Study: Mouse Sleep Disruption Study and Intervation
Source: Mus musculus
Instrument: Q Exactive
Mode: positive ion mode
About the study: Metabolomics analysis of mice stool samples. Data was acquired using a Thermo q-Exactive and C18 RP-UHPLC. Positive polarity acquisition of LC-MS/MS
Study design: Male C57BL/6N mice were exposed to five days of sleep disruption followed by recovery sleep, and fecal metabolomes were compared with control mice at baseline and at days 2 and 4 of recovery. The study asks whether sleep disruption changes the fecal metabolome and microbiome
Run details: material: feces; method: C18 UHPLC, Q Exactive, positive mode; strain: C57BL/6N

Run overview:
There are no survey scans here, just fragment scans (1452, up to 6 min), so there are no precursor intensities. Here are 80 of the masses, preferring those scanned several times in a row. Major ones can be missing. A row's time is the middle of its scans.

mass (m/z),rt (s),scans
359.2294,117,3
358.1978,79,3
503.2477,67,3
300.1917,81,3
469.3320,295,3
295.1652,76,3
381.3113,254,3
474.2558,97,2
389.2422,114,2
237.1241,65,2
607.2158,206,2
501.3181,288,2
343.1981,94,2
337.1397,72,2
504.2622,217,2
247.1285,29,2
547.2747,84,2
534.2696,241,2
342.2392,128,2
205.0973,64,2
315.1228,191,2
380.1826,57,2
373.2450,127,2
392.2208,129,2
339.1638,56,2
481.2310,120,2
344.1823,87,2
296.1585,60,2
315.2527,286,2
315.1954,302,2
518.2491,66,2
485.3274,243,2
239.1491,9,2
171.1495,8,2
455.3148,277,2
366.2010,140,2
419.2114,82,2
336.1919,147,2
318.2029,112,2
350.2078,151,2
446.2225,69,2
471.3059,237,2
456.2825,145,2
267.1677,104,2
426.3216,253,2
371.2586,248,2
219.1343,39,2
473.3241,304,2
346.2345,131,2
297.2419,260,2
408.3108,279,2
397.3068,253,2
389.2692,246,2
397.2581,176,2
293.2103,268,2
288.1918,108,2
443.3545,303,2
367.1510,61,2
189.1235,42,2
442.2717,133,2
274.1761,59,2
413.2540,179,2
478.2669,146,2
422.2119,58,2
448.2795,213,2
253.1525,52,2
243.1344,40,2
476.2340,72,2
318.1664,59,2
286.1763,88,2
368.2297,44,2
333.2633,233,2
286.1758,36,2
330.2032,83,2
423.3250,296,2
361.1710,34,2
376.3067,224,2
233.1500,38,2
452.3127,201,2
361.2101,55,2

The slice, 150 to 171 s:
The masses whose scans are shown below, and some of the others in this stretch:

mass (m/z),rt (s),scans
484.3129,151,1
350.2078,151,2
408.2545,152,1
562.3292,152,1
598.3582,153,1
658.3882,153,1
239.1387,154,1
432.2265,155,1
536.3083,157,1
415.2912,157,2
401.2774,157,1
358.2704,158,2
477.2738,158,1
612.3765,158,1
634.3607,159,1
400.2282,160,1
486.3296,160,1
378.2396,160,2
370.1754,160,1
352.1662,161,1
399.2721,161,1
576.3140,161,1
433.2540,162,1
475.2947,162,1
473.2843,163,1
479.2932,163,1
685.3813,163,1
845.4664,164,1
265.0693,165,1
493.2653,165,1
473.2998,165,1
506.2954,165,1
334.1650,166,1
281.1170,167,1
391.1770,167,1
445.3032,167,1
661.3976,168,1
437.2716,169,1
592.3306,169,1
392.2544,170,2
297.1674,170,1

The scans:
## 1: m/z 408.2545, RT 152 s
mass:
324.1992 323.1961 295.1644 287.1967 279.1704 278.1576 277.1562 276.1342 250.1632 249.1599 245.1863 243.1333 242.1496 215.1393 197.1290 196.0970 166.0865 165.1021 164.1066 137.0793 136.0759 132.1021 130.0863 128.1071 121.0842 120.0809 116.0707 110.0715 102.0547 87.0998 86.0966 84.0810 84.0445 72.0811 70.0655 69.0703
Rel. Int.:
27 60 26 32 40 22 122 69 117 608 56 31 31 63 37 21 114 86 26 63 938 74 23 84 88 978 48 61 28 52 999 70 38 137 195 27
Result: Low-mass fragments fit 86.0966 C5H12N+, 84.0810 C5H10N+, 72.0811 C4H10N+, 70.0655 C4H8N+.

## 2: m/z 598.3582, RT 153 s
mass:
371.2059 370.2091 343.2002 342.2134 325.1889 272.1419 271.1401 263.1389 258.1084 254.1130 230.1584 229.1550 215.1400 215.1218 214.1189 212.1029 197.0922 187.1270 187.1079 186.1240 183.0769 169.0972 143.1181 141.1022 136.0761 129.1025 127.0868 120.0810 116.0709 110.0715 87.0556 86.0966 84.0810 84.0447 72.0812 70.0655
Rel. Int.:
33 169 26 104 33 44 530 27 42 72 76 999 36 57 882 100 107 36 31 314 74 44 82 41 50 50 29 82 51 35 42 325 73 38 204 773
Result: Tentative composition C27H48N7O8+. This scan alone may not settle the call. Confidence 0.75.
Peaks:
- 370.2091 C16H28N5O5+
- 254.1130 C11H16N3O4+
- 229.1550 C11H21N2O3+
- 214.1189 C9H16N3O3+
- 212.1029 C9H14N3O3+
- 197.0922 C9H13N2O3+
- 186.1240 C8H16N3O2+
- 183.0769 C8H11N2O3+
- 169.0972 C8H13N2O2+
- 143.1181 C7H15N2O+
- 141.1022 C7H13N2O+
- 136.0761 C8H10NO+
- 129.1025 C6H13N2O+
- 116.0709 C5H10NO2+
- 87.0556 C3H7N2O+
- 86.0966 C5H12N+
- 84.0810 C5H10N+
- 72.0812 C4H10N+
- 70.0655 C4H8N+

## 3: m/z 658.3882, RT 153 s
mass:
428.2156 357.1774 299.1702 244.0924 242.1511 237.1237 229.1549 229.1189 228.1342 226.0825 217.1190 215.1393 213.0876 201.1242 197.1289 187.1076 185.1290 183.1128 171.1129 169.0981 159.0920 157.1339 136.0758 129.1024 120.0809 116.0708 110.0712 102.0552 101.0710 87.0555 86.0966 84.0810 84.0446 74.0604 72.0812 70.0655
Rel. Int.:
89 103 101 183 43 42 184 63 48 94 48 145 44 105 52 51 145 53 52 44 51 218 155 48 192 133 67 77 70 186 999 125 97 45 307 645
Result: Low-mass fragments fit 159.0920 C10H11N2+, 116.0708 C5H10NO2+, 102.0552 C4H8NO2+, 101.0710 C4H9N2O+, 87.0555 C3H7N2O+, 86.0966 C5H12N+, 84.0810 C5H10N+, 84.0446 C4H6NO+, 72.0812 C4H10N+, 70.0655 C4H8N+.

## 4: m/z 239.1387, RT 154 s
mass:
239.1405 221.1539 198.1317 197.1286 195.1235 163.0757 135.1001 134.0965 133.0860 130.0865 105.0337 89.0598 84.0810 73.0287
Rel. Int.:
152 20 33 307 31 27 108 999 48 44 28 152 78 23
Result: Tentative composition C12H19N2O3+. Confidence 0.72. Class: Carboxylic acids and derivatives.
Possible structures for C12H18N2O3 [M+H]+ (probability):
- CC(=O)NC(CCCCn1cccc1)C(=O)O (in silico) (0.17)
- not listed (0.83)
Peaks:
- 239.1405 C12H19N2O3+ (precursor)
- 197.1286 C10H17N2O2+ (C2H2O lost)
- 134.0965 C9H12N+
- 130.0865 C6H12NO2+
- 84.0810 C5H10N+

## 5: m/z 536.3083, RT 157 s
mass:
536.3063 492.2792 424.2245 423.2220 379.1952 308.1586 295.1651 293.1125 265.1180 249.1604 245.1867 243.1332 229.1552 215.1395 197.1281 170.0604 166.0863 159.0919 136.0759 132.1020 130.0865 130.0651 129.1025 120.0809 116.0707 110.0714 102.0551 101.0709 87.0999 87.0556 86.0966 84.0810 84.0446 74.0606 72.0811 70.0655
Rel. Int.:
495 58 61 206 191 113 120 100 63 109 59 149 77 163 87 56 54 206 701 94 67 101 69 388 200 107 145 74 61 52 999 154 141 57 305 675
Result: Tentative composition C26H42N5O7+. This scan alone may not settle the call. Confidence 0.70.
Peaks:
- 536.3063 C26H42N5O7+ (precursor)
- 492.2792 C24H38N5O6+ (C2H4O lost)
- 423.2220 C20H31N4O6+
- 295.1651 C15H23N2O4+
- 293.1125 C14H17N2O5+
- 265.1180 C13H17N2O4+
- 249.1604 C14H21N2O2+
- 245.1867 C12H25N2O3+
- 243.1332 C11H19N2O4+
- 229.1552 C11H21N2O3+
- 215.1395 C10H19N2O3+
- 197.1281 C10H17N2O2+
- 170.0604 C11H8NO+
- 166.0863 C9H12NO2+
- 159.0919 C10H11N2+
- 136.0759 C8H10NO+
- 132.1020 C6H14NO2+
- 130.0865 C6H12NO2+
- 130.0651 C9H8N+
- 129.1025 C6H13N2O+
- 116.0707 C5H10NO2+
- 110.0714 C5H8N3+
- 102.0551 C4H8NO2+
- 101.0709 C4H9N2O+
- 87.0556 C3H7N2O+
- 86.0966 C5H12N+
- 84.0810 C5H10N+
- 84.0446 C4H6NO+
- 74.0606 C3H8NO+
- 72.0811 C4H10N+
- 70.0655 C4H8N+

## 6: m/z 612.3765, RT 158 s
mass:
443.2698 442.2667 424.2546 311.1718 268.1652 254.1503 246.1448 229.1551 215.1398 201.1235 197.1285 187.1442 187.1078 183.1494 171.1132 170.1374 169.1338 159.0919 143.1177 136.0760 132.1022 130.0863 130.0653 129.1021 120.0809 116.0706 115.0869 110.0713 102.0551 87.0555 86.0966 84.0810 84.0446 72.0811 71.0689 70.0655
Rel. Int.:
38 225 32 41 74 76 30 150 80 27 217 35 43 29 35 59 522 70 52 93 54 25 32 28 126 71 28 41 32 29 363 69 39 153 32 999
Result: Low-mass fragments fit 159.0919 C10H11N2+, 116.0706 C5H10NO2+, 86.0966 C5H12N+, 84.0810 C5H10N+, 72.0811 C4H10N+, 70.0655 C4H8N+.

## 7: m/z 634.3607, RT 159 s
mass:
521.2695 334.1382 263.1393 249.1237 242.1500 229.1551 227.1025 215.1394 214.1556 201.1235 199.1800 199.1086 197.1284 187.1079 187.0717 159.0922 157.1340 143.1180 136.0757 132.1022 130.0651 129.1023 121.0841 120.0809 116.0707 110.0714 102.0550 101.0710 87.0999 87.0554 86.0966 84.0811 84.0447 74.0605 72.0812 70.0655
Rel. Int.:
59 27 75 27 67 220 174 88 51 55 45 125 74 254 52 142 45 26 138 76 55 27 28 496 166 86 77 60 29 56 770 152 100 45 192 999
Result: Low-mass fragments fit 130.0651 C9H8N+, 116.0707 C5H10NO2+, 102.0550 C4H8NO2+, 101.0710 C4H9N2O+, 87.0554 C3H7N2O+, 86.0966 C5H12N+, 84.0811 C5H10N+, 84.0447 C4H6NO+, 72.0812 C4H10N+, 70.0655 C4H8N+.

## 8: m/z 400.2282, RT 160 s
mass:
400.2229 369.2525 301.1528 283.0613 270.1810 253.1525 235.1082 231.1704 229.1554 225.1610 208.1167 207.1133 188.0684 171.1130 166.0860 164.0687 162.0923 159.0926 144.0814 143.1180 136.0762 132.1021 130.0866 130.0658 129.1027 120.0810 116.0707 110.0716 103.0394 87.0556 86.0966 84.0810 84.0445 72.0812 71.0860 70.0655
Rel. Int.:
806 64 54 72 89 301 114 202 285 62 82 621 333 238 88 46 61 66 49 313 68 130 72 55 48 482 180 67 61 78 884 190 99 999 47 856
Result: Low-mass fragments fit 130.0658 C9H8N+, 116.0707 C5H10NO2+, 103.0394 C4H7O3+, 87.0556 C3H7N2O+, 86.0966 C5H12N+, 84.0810 C5H10N+, 84.0445 C4H6NO+, 72.0812 C4H10N+, 70.0655 C4H8N+.

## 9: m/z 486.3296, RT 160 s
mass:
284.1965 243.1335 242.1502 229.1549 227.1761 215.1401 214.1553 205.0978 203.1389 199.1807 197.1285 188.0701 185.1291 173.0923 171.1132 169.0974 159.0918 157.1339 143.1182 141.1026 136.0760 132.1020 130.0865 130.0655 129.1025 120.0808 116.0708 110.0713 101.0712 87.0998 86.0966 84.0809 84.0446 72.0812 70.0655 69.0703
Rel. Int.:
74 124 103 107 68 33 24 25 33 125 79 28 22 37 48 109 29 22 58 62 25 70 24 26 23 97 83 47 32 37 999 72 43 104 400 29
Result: C23H44N5O6+; most likely C23H43N5O6 as [M+H]+. No structure assigned. Confidence 0.88.
Peaks:
- 284.1965 C14H26N3O3+
- 243.1335 C11H19N2O4+
- 242.1502 C11H20N3O3+
- 229.1549 C11H21N2O3+
- 227.1761 C12H23N2O2+
- 199.1807 C11H23N2O+
- 197.1285 C10H17N2O2+
- 171.1132 C8H15N2O2+
- 169.0974 C8H13N2O2+
- 143.1182 C7H15N2O+
- 141.1026 C7H13N2O+
- 132.1020 C6H14NO2+
- 116.0708 C5H10NO2+
- 110.0713 C5H8N3+
- 86.0966 C5H12N+
- 84.0809 C5H10N+
- 84.0446 C4H6NO+
- 72.0812 C4H10N+
- 70.0655 C4H8N+

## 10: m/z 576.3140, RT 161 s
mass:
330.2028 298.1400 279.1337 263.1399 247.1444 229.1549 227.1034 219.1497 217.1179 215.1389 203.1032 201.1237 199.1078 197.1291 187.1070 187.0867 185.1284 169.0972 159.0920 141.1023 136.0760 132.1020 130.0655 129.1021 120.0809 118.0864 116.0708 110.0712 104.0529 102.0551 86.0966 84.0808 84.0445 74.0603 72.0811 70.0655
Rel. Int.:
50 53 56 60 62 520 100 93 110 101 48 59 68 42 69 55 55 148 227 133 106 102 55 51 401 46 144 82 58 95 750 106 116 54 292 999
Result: Low-mass fragments fit 159.0920 C10H11N2+, 130.0655 C9H8N+, 116.0708 C5H10NO2+, 102.0551 C4H8NO2+, 86.0966 C5H12N+, 84.0808 C5H10N+, 84.0445 C4H6NO+, 74.0603 C3H8NO+, 72.0811 C4H10N+, 70.0655 C4H8N+.

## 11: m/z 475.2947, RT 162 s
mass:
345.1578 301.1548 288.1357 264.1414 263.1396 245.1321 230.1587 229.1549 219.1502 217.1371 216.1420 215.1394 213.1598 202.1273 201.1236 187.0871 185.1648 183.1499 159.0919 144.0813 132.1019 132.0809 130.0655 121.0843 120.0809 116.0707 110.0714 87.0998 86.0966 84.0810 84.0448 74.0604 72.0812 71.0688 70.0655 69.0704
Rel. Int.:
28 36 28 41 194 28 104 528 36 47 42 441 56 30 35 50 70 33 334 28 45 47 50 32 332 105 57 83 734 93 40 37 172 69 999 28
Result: C25H39N4O5+; most likely C25H38N4O5 as [M+H]+. No structure assigned. Confidence 0.83. Class: Polypeptides. This scan alone may not settle the call.
Possible structures for C25H38N4O5 [M+H]+ (probability):
- CCC(C)C(N)C(=O)NC(Cc1ccccc1)C(=O)N1CCCC1C(=O)NC(C(=O)O)C(C)C (in silico) (0.11)
- CCC(C)C(NC(=O)C(N)Cc1ccccc1)C(=O)N1CCCC1C(=O)NC(C(=O)O)C(C)C (in silico) (0.04)
- not listed (0.85)
Peaks:
- 263.1396 C14H19N2O3+
- 229.1549 C11H21N2O3+
- 215.1394 C10H19N2O3+
- 213.1598 C11H21N2O2+
- 187.0871 C11H11N2O+
- 185.1648 C10H21N2O+
- 159.0919 C10H11N2+
- 132.1019 C6H14NO2+
- 132.0809 C9H10N+
- 130.0655 C9H8N+
- 116.0707 C5H10NO2+
- 110.0714 C5H8N3+
- 86.0966 C5H12N+
- 84.0810 C5H10N+
- 72.0812 C4H10N+
- 70.0655 C4H8N+

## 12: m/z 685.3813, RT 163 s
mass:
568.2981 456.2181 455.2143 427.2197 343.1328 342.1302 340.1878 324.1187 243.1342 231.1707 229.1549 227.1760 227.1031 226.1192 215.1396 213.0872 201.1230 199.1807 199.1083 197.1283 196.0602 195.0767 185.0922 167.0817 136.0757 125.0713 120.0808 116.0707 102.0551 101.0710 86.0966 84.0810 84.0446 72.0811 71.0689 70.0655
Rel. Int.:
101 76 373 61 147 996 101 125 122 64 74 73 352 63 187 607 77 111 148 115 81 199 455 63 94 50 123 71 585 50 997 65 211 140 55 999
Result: Low-mass fragments fit 116.0707 C5H10NO2+, 102.0551 C4H8NO2+, 101.0710 C4H9N2O+, 86.0966 C5H12N+, 84.0810 C5H10N+, 84.0446 C4H6NO+, 72.0811 C4H10N+, 70.0655 C4H8N+.

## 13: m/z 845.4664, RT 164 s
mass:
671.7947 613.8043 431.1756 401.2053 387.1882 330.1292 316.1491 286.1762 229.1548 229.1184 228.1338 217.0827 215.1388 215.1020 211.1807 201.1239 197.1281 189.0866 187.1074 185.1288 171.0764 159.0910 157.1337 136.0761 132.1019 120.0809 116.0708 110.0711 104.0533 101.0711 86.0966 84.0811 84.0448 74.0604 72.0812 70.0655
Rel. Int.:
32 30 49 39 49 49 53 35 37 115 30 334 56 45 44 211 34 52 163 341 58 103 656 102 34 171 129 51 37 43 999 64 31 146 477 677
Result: Low-mass fragments fit 171.0764 C7H11N2O3+, 116.0708 C5H10NO2+, 86.0966 C5H12N+, 84.0811 C5H10N+, 74.0604 C3H8NO+, 72.0812 C4H10N+, 70.0655 C4H8N+.

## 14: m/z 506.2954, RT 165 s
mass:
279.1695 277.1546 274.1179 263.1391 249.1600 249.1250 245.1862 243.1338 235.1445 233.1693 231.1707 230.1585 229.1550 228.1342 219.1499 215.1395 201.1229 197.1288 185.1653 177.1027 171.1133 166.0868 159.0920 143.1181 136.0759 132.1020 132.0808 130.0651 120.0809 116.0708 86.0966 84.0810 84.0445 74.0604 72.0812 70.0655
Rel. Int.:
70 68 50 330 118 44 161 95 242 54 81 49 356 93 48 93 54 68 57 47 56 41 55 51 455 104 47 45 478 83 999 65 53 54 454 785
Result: Tentative composition C25H40N5O6+. Confidence 0.70.
Peaks:
- 279.1695 C15H23N2O3+
- 277.1546 C15H21N2O3+
- 274.1179 C14H16N3O3+
- 263.1391 C14H19N2O3+
- 249.1600 C14H21N2O2+
- 249.1250 C13H17N2O3+
- 245.1862 C12H25N2O3+
- 243.1338 C11H19N2O4+
- 235.1445 C13H19N2O2+
- 231.1707 C11H23N2O3+
- 229.1550 C11H21N2O3+
- 228.1342 C10H18N3O3+
- 219.1499 C13H19N2O+
- 215.1395 C10H19N2O3+
- 201.1229 C9H17N2O3+
- 197.1288 C10H17N2O2+
- 185.1653 C10H21N2O+
- 177.1027 C10H13N2O+
- 171.1133 C8H15N2O2+
- 166.0868 C9H12NO2+
- 159.0920 C10H11N2+
- 143.1181 C7H15N2O+
- 136.0759 C8H10NO+
- 132.1020 C6H14NO2+
- 132.0808 C9H10N+
- 130.0651 C9H8N+
- 116.0708 C5H10NO2+
- 86.0966 C5H12N+
- 84.0810 C5H10N+
- 84.0445 C4H6NO+
- 74.0604 C3H8NO+
- 72.0812 C4H10N+
- 70.0655 C4H8N+

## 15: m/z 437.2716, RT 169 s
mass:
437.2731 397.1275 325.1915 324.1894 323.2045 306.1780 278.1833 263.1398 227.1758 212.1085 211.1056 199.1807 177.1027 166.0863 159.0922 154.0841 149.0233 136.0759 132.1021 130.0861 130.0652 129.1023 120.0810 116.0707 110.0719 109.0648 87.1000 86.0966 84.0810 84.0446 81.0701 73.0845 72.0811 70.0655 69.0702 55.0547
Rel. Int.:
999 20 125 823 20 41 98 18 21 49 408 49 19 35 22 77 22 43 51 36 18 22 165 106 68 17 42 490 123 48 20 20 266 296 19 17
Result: C20H38N4NaO5+; most likely C20H38N4O5 as [M+Na]+. No structure assigned. Confidence 0.80.
Peaks:
- 437.2731 C20H38N4NaO5+ (precursor)
- 324.1894 C14H27N3NaO4+
- 306.1780 C14H25N3NaO3+
- 278.1833 C13H25N3NaO2+
- 211.1056 C8H16N2NaO3+
- 199.1807 C11H23N2O+
- 166.0863 C9H12NO2+
- 154.0841 C6H13NNaO2+
- 136.0759 C8H10NO+
- 132.1021 C6H14NO2+
- 130.0861 C6H12NO2+
- 116.0707 C5H10NO2+
- 110.0719 C5H8N3+
- 86.0966 C5H12N+
- 84.0810 C5H10N+
- 84.0446 C4H6NO+
- 72.0811 C4H10N+
- 70.0655 C4H8N+

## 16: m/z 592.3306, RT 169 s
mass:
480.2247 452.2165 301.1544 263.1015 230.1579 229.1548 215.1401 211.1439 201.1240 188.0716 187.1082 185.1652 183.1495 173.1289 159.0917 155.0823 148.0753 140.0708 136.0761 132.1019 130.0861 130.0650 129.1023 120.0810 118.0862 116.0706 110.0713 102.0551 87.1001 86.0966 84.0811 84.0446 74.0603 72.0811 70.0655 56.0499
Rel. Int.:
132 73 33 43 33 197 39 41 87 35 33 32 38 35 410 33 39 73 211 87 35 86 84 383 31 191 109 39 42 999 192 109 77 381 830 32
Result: Low-mass fragments fit 159.0917 C10H11N2+, 130.0650 C9H8N+, 116.0706 C5H10NO2+, 86.0966 C5H12N+, 84.0811 C5H10N+, 84.0446 C4H6NO+, 74.0603 C3H8NO+, 72.0811 C4H10N+, 70.0655 C4H8N+.

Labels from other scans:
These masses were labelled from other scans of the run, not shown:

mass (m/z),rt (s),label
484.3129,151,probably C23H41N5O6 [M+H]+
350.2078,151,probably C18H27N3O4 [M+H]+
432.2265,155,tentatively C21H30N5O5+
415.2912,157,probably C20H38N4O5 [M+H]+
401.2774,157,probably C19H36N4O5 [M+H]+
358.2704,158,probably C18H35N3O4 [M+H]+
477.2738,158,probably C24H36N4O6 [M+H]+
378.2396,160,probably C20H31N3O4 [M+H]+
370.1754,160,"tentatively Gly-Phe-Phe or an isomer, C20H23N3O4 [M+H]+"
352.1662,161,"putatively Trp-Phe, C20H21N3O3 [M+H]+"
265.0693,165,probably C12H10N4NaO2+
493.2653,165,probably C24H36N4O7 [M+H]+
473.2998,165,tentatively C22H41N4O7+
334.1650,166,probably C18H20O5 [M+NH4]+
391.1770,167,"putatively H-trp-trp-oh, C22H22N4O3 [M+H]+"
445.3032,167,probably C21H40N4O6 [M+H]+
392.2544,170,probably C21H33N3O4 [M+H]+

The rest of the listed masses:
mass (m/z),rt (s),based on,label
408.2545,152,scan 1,unknown
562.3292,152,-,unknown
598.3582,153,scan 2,tentatively C27H48N7O8+
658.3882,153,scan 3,unknown
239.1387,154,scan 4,tentatively C12H19N2O3+
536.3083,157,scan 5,tentatively C26H42N5O7+
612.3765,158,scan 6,unknown
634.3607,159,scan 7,unknown
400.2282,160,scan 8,unknown
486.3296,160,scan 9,probably C23H43N5O6 [M+H]+
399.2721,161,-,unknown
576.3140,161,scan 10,unknown
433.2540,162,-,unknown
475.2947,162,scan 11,probably C25H38N4O5 [M+H]+
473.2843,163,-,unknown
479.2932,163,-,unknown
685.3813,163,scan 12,unknown
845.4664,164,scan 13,unknown
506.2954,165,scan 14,tentatively C25H40N5O6+
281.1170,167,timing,probably [M+H-2H2O]+ of the molecule that gives 334.1650 (C18H20O5)
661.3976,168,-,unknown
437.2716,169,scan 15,probably C20H38N4O5 [M+Na]+
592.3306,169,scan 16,unknown
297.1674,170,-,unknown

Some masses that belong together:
- At 166 s, 2 masses probably come from one molecule, C18H20O5: 334.1650 [M+NH4]+ and 281.1170 [M+H-2H2O]+.